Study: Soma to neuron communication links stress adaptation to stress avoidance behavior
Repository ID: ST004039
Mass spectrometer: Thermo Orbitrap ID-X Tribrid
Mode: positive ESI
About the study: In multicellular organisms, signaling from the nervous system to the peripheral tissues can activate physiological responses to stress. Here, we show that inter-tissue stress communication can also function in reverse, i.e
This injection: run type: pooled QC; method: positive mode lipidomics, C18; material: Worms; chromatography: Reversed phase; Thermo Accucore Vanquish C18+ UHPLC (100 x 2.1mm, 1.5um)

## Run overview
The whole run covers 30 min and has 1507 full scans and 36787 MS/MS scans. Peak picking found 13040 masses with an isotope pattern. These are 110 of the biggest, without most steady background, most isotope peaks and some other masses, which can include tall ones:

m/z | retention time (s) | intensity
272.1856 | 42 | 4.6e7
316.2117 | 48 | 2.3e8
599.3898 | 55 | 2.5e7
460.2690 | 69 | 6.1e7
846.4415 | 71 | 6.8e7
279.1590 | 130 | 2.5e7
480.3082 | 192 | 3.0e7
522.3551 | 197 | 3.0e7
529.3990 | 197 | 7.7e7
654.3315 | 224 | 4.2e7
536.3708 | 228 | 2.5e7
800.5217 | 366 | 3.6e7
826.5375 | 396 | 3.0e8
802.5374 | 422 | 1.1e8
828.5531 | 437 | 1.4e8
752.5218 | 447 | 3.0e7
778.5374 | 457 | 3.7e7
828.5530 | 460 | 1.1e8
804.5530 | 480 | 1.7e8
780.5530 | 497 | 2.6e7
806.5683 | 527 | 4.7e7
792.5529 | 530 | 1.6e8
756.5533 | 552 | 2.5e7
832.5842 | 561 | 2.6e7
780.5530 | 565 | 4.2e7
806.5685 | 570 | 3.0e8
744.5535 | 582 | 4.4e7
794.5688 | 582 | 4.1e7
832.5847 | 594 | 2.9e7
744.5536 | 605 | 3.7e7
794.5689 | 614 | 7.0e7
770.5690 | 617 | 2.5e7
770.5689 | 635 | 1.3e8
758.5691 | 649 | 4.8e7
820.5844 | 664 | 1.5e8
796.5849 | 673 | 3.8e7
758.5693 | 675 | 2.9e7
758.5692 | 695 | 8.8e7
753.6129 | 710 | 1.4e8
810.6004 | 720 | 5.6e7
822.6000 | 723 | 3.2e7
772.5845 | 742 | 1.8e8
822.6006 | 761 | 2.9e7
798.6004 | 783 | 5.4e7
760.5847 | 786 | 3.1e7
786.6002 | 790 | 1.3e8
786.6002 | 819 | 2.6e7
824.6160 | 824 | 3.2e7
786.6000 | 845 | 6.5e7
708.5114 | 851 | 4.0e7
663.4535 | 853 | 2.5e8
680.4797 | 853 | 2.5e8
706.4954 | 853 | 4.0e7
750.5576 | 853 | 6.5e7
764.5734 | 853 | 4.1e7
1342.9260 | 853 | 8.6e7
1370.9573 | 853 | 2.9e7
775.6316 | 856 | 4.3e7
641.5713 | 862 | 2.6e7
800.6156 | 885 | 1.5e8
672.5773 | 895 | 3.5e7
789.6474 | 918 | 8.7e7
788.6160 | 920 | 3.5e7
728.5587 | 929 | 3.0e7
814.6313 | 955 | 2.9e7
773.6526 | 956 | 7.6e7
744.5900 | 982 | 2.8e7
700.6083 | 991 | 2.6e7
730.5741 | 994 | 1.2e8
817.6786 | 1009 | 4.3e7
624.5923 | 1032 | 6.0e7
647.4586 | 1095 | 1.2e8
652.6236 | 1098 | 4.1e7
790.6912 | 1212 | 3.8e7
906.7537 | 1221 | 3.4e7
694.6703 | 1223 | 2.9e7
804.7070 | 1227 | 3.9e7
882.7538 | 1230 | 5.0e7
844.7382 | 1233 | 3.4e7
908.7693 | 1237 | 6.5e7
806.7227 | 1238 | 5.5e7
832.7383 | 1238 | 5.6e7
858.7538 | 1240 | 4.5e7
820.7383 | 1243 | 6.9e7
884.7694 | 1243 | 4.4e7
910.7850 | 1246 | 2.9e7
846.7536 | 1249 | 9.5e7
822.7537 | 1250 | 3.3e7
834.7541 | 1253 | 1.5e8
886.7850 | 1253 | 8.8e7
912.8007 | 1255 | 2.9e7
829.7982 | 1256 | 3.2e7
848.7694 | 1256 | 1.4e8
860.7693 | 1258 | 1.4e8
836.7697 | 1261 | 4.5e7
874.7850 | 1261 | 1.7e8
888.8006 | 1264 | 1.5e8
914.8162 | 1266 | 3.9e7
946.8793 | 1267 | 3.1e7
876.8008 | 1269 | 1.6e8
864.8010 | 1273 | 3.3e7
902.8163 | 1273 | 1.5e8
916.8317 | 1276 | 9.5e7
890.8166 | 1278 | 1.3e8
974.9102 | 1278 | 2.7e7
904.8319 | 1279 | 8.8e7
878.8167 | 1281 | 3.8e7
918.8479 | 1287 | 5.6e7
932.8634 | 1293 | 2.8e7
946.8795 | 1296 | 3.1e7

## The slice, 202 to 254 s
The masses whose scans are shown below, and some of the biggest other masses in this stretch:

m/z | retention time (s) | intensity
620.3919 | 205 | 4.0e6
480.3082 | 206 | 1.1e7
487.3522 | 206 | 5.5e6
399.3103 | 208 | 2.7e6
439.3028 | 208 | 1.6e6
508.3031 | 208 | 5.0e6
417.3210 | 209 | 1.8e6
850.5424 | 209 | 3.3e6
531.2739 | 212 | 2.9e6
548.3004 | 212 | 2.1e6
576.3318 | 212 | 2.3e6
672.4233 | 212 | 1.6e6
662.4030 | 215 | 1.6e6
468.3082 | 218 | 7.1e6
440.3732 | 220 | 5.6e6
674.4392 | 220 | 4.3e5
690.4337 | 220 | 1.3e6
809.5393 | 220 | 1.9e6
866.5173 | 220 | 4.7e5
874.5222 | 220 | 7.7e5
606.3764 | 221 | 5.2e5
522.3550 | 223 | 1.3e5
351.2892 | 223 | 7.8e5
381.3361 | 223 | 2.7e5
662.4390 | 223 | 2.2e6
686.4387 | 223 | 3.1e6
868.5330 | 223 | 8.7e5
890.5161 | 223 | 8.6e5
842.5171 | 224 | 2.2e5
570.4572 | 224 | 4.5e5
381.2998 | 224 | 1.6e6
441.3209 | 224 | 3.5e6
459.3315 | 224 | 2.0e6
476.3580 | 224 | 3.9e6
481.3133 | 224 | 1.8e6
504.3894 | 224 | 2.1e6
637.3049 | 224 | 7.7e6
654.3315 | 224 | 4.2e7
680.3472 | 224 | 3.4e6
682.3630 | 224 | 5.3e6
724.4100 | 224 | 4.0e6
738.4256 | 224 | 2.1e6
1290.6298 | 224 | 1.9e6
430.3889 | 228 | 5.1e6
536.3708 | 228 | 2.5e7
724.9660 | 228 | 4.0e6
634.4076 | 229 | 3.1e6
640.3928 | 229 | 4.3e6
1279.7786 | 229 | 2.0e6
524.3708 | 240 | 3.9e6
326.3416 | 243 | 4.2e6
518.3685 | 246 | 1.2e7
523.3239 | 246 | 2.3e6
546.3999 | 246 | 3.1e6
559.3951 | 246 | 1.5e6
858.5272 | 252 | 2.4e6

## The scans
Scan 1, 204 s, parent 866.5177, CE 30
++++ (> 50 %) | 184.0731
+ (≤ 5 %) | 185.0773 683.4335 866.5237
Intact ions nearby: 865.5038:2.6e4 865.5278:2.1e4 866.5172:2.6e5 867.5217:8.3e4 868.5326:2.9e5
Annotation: Tentative composition C46H77NO12P+.
Structure candidates for C46H76NO12P [M+H]+, most likely first:
  0.22 CCC=CCC(O)C=CC=CC=CC=CC(O)C(O)CCCC(=O)OCC(COP(=O)([O-])OCC[N+](C)(C)C)OC(=O)CCCCCCCCc1oc(CCC)c(C)c1C
  0.20 CCC=CCC(O)C=CC=CC=CC=CC(O)C(O)CCCC(=O)OC(COC(=O)CCCCCCCCc1oc(CCC)c(C)c1C)COP(=O)([O-])OCC[N+](C)(C)C
  0.58 other
Annotated peaks:
  866.5237 = C46H77NO12P+ precursor
  184.0731 = C5H15NO4P+

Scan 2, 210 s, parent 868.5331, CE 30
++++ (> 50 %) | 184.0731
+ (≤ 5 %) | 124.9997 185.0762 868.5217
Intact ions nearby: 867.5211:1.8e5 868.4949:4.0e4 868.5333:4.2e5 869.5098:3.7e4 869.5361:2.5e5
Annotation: Tentative composition C46H79NO12P+.
Annotated peaks:
  868.5217 = C46H79NO12P+ precursor
  184.0731 = C5H15NO4P+

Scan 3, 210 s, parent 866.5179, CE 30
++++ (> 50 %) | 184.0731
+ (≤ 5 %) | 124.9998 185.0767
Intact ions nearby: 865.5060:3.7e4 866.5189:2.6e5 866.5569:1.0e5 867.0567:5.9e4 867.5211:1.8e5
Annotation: Tentative composition C46H77NO12P+.
Structure candidates for C46H76NO12P [M+H]+, most likely first:
  0.22 CCC=CCC(O)C=CC=CC=CC=CC(O)C(O)CCCC(=O)OCC(COP(=O)([O-])OCC[N+](C)(C)C)OC(=O)CCCCCCCCc1oc(CCC)c(C)c1C
  0.20 CCC=CCC(O)C=CC=CC=CC=CC(O)C(O)CCCC(=O)OC(COC(=O)CCCCCCCCc1oc(CCC)c(C)c1C)COP(=O)([O-])OCC[N+](C)(C)C
  0.58 other
Annotated peaks:
  184.0731 = C5H15NO4P+

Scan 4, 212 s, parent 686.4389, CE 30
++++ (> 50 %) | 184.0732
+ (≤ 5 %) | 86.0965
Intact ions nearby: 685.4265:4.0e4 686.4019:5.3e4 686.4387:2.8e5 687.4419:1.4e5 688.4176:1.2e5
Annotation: Likely the lipid PS O-30:4 (C36H64NO9P, [M+H]+).
Annotated peaks:
  184.0732 = C5H15NO4P+

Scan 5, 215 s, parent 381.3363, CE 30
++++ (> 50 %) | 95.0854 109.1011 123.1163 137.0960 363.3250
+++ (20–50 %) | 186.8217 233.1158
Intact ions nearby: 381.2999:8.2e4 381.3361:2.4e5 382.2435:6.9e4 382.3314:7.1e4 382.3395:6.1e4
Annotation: Tentative composition C24H45O3+.
Annotated peaks:
  363.3250 = C24H43O2+ loss of H2O
  137.0960 = C9H13O+
  123.1163 = C9H15+
  109.1011 = C8H13+
  95.0854 = C7H11+

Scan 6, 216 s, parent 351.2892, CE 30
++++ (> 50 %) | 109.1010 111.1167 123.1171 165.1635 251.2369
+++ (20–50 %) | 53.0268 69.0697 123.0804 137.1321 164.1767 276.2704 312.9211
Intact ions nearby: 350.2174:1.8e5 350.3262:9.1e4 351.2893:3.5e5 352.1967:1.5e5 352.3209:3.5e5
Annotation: Tentative composition C22H39O3+.
Structure candidates, most likely first:
  0.38 3-[(E)-octadec-1-enyl]oxolane-2,5-dione, CCCCCCCCCCCCCCCCC=CC1CC(=O)OC1=O as [M+H]+
  0.05 CC(=CC(C)(O)C(C)CCCC1(C)OCC(=CCO)CCC1O)C(C)C as [M+H-H2O]+
  0.57 other
Annotated peaks:
  251.2369 = C17H31O+ loss of C5H8O2
  165.1635 = C12H21+ loss of C10H18O3
  137.1321 = C10H17+
  123.1171 = C9H15+
  123.0804 = C8H11O+
  111.1167 = C8H15+
  109.1010 = C8H13+
  69.0697 = C5H9+

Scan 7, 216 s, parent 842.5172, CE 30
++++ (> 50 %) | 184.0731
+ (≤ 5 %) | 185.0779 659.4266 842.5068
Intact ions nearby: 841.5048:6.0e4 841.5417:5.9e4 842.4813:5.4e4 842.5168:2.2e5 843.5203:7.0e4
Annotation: Tentative composition C44H77NO12P+.
Structure candidates for C44H76NO12P [M+H]+, most likely first:
  0.13 CCCCCC(O)C=CC1C(O)CC(O)C1CC=CCC(=O)OCC(COP(=O)([O-])OCC[N+](C)(C)C)OC(=O)CCCCCCCCc1oc(CCC)c(C)c1C
  0.11 CCCCCC(O)C=CC1C(O)CC(O)C1CC=CCC(=O)OC(COC(=O)CCCCCCCCc1oc(CCC)c(C)c1C)COP(=O)([O-])OCC[N+](C)(C)C
  0.76 other
Annotated peaks:
  842.5068 = C44H77NO12P+ precursor
  184.0731 = C5H15NO4P+

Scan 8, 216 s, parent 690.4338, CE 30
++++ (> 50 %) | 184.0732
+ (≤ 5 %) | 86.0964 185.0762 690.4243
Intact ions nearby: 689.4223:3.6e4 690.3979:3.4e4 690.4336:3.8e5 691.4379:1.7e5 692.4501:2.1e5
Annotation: A weak lead: PS 29:2, C35H64NO10P, [M+H]+.
Annotated peaks:
  184.0732 = C5H15NO4P+

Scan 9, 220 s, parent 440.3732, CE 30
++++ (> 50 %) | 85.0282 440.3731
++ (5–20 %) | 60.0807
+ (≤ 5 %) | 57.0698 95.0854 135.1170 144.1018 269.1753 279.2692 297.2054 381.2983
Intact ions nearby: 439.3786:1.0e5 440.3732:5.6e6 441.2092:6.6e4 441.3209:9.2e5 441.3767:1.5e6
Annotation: Level 3: CAR 19:1 | C26H49NO4 | [M+H]+. Double-bond position and branching are not determined.
Annotated peaks:
  440.3731 = C26H50NO4+ precursor
  381.2983 = C23H41O4+ loss of C3H9N
  144.1018 = C7H14NO2+
  85.0282 = C4H5O2+
  60.0807 = C3H10N+

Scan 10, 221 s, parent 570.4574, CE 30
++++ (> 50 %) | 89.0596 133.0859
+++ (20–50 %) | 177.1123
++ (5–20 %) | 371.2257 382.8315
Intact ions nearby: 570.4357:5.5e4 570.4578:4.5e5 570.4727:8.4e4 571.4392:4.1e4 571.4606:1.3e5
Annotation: Ion C29H64NO9+, likely [M+NH4]+ of C29H60O9; structure open. Class: Organooxygen compounds.
Structure candidates for C29H60O9 [M+NH4]+, most likely first:
  0.26 CCCCCCCCCCCC(C)OCCOCCOCCOCCOCCOCCOCCOCCO
  0.14 CCCCCCCCCCCCCOCCOCCOCCOCCOCCOCCOCCOCCO
  0.04 CCCCCCCCCCC(CC)OCCOCCOCCOCCOCCOCCOCCOCCO (in silico)
  0.03 CCCCCCC(CCCCCC)OCCOCCOCCOCCOCCOCCOCCOCCO (in silico)
  0.53 other
Annotated peaks:
  177.1123 = C8H17O4+
  133.0859 = C6H13O3+
  89.0596 = C4H9O2+

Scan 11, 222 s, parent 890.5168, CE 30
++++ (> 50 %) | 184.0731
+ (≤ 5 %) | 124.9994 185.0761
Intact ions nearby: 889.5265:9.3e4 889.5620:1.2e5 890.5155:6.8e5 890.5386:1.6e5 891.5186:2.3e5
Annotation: Tentative composition C46H78NNaO12P+. Another ion of the same compound would help confirm this.

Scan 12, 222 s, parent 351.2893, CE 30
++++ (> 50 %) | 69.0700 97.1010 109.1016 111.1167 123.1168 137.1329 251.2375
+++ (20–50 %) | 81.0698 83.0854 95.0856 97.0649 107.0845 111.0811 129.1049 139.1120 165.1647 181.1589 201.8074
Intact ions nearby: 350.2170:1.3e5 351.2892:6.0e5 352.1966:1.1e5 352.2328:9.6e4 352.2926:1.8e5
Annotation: Ion formula C22H39O3+; adduct and structure open.
Annotated peaks:
  181.1589 = C12H21O+ loss of C10H18O2
  139.1120 = C9H15O+
  137.1329 = C10H17+
  123.1168 = C9H15+
  111.1167 = C8H15+
  111.0811 = C7H11O+
  109.1016 = C8H13+
  107.0845 = C8H11+
  97.1010 = C7H13+
  97.0649 = C6H9O+
  95.0856 = C7H11+
  83.0854 = C6H11+
  81.0698 = C6H9+
  69.0700 = C5H9+

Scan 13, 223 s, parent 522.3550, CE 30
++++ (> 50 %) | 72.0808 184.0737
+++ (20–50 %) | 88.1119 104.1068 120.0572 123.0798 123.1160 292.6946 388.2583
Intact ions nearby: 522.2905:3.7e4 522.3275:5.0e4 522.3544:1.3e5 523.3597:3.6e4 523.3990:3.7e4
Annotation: lysophosphatidylcholine; LPC 18:1; C26H52NO7P; [M+H]+.
Annotated peaks:
  184.0737 = C5H15NO4P+
  123.1160 = C9H15+
  123.0798 = C8H11O+
  104.1068 = C5H14NO+
  88.1119 = C5H14N+
  72.0808 = C4H10N+

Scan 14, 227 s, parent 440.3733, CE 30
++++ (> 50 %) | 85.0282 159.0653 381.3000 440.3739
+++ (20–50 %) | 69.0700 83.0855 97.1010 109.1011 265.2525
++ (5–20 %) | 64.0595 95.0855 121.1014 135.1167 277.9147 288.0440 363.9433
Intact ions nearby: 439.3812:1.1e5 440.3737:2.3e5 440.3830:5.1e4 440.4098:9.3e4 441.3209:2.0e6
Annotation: Ion formula C26H50NO4+; adduct and structure open. Class: Fatty Acyls.
Annotated peaks:
  440.3739 = C26H50NO4+ precursor
  381.3000 = C23H41O4+ loss of C3H9N
  265.2525 = C18H33O+ loss of C8H17NO3
  159.0653 = C7H11O4+
  135.1167 = C10H15+
  121.1014 = C9H13+
  109.1011 = C8H13+
  97.1010 = C7H13+
  95.0855 = C7H11+
  85.0282 = C4H5O2+
  83.0855 = C6H11+
  69.0700 = C5H9+

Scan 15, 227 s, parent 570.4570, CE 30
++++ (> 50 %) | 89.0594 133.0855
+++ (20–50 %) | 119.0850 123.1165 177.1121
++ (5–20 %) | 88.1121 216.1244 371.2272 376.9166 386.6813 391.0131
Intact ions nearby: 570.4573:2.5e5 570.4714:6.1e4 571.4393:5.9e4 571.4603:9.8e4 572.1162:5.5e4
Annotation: Ion C29H64NO9+, likely [M+NH4]+ of C29H60O9; structure open. Class: Organooxygen compounds.
Structure candidates for C29H60O9 [M+NH4]+, most likely first:
  0.26 CCCCCCCCCCCC(C)OCCOCCOCCOCCOCCOCCOCCOCCO
  0.14 CCCCCCCCCCCCCOCCOCCOCCOCCOCCOCCOCCOCCO
  0.04 CCCCCCCCCCC(CC)OCCOCCOCCOCCOCCOCCOCCOCCO (in silico)
  0.03 CCCCCCC(CCCCCC)OCCOCCOCCOCCOCCOCCOCCOCCO (in silico)
  0.53 other
Annotated peaks:
  371.2272 = C16H35O9+ loss of C13H29N
  177.1121 = C8H17O4+
  133.0855 = C6H13O3+
  123.1165 = C9H15+
  119.0850 = C9H11+
  89.0594 = C4H9O2+

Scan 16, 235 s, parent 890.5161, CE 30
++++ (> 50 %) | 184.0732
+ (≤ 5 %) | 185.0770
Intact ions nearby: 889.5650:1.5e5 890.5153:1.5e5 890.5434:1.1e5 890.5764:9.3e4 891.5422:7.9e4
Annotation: Tentative composition C46H78NNaO12P+. Another ion of the same compound would help confirm this. The spectrum may be mixed.

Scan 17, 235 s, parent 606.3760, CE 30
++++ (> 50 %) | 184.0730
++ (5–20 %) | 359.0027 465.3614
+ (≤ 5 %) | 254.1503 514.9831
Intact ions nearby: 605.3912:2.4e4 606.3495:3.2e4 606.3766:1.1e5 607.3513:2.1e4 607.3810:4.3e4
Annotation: Tentative composition C30H57NO9P+.
Annotated peaks:
  254.1503 = C10H25NO4P+
  184.0730 = C5H15NO4P+

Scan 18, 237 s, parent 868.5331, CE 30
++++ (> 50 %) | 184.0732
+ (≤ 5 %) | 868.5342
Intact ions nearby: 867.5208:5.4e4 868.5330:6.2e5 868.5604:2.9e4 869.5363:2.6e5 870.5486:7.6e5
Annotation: Tentative composition C46H79NO12P+.
Annotated peaks:
  868.5342 = C46H79NO12P+ precursor
  184.0732 = C5H15NO4P+

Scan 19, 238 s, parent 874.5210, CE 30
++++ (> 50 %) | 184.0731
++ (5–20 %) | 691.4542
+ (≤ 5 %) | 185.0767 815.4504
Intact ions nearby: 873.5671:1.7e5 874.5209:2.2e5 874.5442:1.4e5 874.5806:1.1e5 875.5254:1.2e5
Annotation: Tentative composition C46H78NNaO11P+. Class: Glycerophospholipids. Another ion of the same compound would help confirm this. The spectrum may be mixed.

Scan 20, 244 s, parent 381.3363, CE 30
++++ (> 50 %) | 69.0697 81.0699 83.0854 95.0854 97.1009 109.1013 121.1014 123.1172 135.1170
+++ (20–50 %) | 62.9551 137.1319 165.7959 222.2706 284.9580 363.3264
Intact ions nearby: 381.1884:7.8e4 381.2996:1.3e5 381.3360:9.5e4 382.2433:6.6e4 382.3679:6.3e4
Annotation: A weak lead: FA 24:1;O2, C24H46O4, [M+H-H2O]+. The spectrum may be mixed.
Annotated peaks:
  137.1319 = C10H17+
  135.1170 = C10H15+
  123.1172 = C9H15+
  121.1014 = C9H13+
  109.1013 = C8H13+
  97.1009 = C7H13+
  95.0854 = C7H11+
  83.0854 = C6H11+
  81.0699 = C6H9+
  69.0697 = C5H9+

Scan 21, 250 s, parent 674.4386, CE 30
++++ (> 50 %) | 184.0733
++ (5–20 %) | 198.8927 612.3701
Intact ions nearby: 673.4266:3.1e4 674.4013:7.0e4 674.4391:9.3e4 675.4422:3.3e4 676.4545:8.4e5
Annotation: Likely the lipid PS O-29:3 (C35H64NO9P, [M+H]+).
Annotated peaks:
  184.0733 = C5H15NO4P+

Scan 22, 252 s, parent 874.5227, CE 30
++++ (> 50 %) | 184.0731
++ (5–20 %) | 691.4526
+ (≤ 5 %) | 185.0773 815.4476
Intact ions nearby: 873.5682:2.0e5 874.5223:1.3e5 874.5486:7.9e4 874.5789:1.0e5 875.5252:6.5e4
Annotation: Tentative composition C48H77NO11P+. Class: Glycerophospholipids. The spectrum may be mixed.
Annotated peaks:
  691.4526 = C36H68O10P+ loss of C12H9NO
  184.0731 = C5H15NO4P+

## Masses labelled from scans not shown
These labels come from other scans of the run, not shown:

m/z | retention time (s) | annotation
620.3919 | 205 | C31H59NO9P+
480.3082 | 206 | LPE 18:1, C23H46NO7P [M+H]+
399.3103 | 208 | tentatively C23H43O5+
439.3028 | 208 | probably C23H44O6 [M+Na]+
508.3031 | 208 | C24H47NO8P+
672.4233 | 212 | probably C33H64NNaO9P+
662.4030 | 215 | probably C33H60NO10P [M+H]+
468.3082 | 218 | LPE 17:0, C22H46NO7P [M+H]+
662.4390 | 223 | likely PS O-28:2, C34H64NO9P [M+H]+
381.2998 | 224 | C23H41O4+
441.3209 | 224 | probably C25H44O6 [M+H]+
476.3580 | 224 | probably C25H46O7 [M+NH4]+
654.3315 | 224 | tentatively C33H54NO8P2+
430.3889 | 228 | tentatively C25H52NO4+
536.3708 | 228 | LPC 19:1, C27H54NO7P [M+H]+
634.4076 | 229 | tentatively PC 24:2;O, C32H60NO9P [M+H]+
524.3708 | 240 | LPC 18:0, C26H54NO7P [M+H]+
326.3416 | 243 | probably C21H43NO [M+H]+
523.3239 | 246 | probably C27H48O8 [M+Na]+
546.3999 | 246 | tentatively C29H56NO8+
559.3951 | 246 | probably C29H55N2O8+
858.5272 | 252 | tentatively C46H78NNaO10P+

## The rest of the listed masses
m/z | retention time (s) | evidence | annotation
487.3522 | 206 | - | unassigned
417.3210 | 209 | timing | probably [M+H]+ of the molecule that gives 439.3028 (C23H44O6)
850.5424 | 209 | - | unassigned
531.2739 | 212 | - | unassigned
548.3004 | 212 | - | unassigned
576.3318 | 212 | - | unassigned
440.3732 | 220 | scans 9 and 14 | CAR 19:1, C26H49NO4 [M+H]+
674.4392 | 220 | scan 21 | likely PS O-29:3, C35H64NO9P [M+H]+
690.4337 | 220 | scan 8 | tentatively PS 29:2, C35H64NO10P [M+H]+
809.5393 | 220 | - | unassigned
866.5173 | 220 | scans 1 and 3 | tentatively C46H77NO12P+
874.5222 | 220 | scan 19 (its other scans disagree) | tentatively C46H78NNaO11P+ (the spectrum may be mixed)
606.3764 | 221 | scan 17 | tentatively C30H57NO9P+
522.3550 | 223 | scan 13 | LPC 18:1, C26H52NO7P [M+H]+
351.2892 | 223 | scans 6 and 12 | tentatively C22H39O3+
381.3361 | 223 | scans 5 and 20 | tentatively FA 24:1;O2, C24H46O4 [M+H-H2O]+ (the spectrum may be mixed)
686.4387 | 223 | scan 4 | likely PS O-30:4, C36H64NO9P [M+H]+
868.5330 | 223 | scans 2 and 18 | tentatively C46H79NO12P+
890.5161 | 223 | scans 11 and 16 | tentatively C46H78NNaO12P+
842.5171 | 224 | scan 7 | tentatively C44H77NO12P+
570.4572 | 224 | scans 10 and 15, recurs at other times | probably C29H60O9 [M+NH4]+ (perhaps background, or a peak's tail)
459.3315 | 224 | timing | probably [M+H]+ of the molecule that gives 476.3580 (C25H46O7)
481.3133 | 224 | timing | probably [M+Na]+ of the molecule that gives 476.3580 (C25H46O7)
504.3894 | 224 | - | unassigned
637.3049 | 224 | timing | probably [M+H]+ of the molecule that gives 654.3315 (tentatively C33H50O8P2)
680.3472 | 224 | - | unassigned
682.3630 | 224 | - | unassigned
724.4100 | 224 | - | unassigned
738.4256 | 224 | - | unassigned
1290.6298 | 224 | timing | probably [2M+NH4]+ of the molecule that gives 654.3315 (tentatively C33H50O8P2)
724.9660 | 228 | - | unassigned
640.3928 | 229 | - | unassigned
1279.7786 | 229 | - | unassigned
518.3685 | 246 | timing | probably [M+NH4]+ of the molecule that gives 523.3239 (C27H48O8)

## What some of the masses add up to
- At 208 s, 2 masses probably come from one molecule, C23H44O6: 439.3028 [M+Na]+ and 417.3210 [M+H]+.
- At 224 s, 3 masses probably come from one molecule, C25H46O7: 476.3580 [M+NH4]+, 459.3315 [M+H]+ and 481.3133 [M+Na]+.
- At 224 s, 3 masses probably come from one molecule, C33H50O8P2: 654.3315 [M+NH4]+, 637.3049 [M+H]+ and 1290.6298 [2M+NH4]+.
- At 246 s, 2 masses probably come from one molecule, C27H48O8: 523.3239 [M+Na]+ and 518.3685 [M+NH4]+.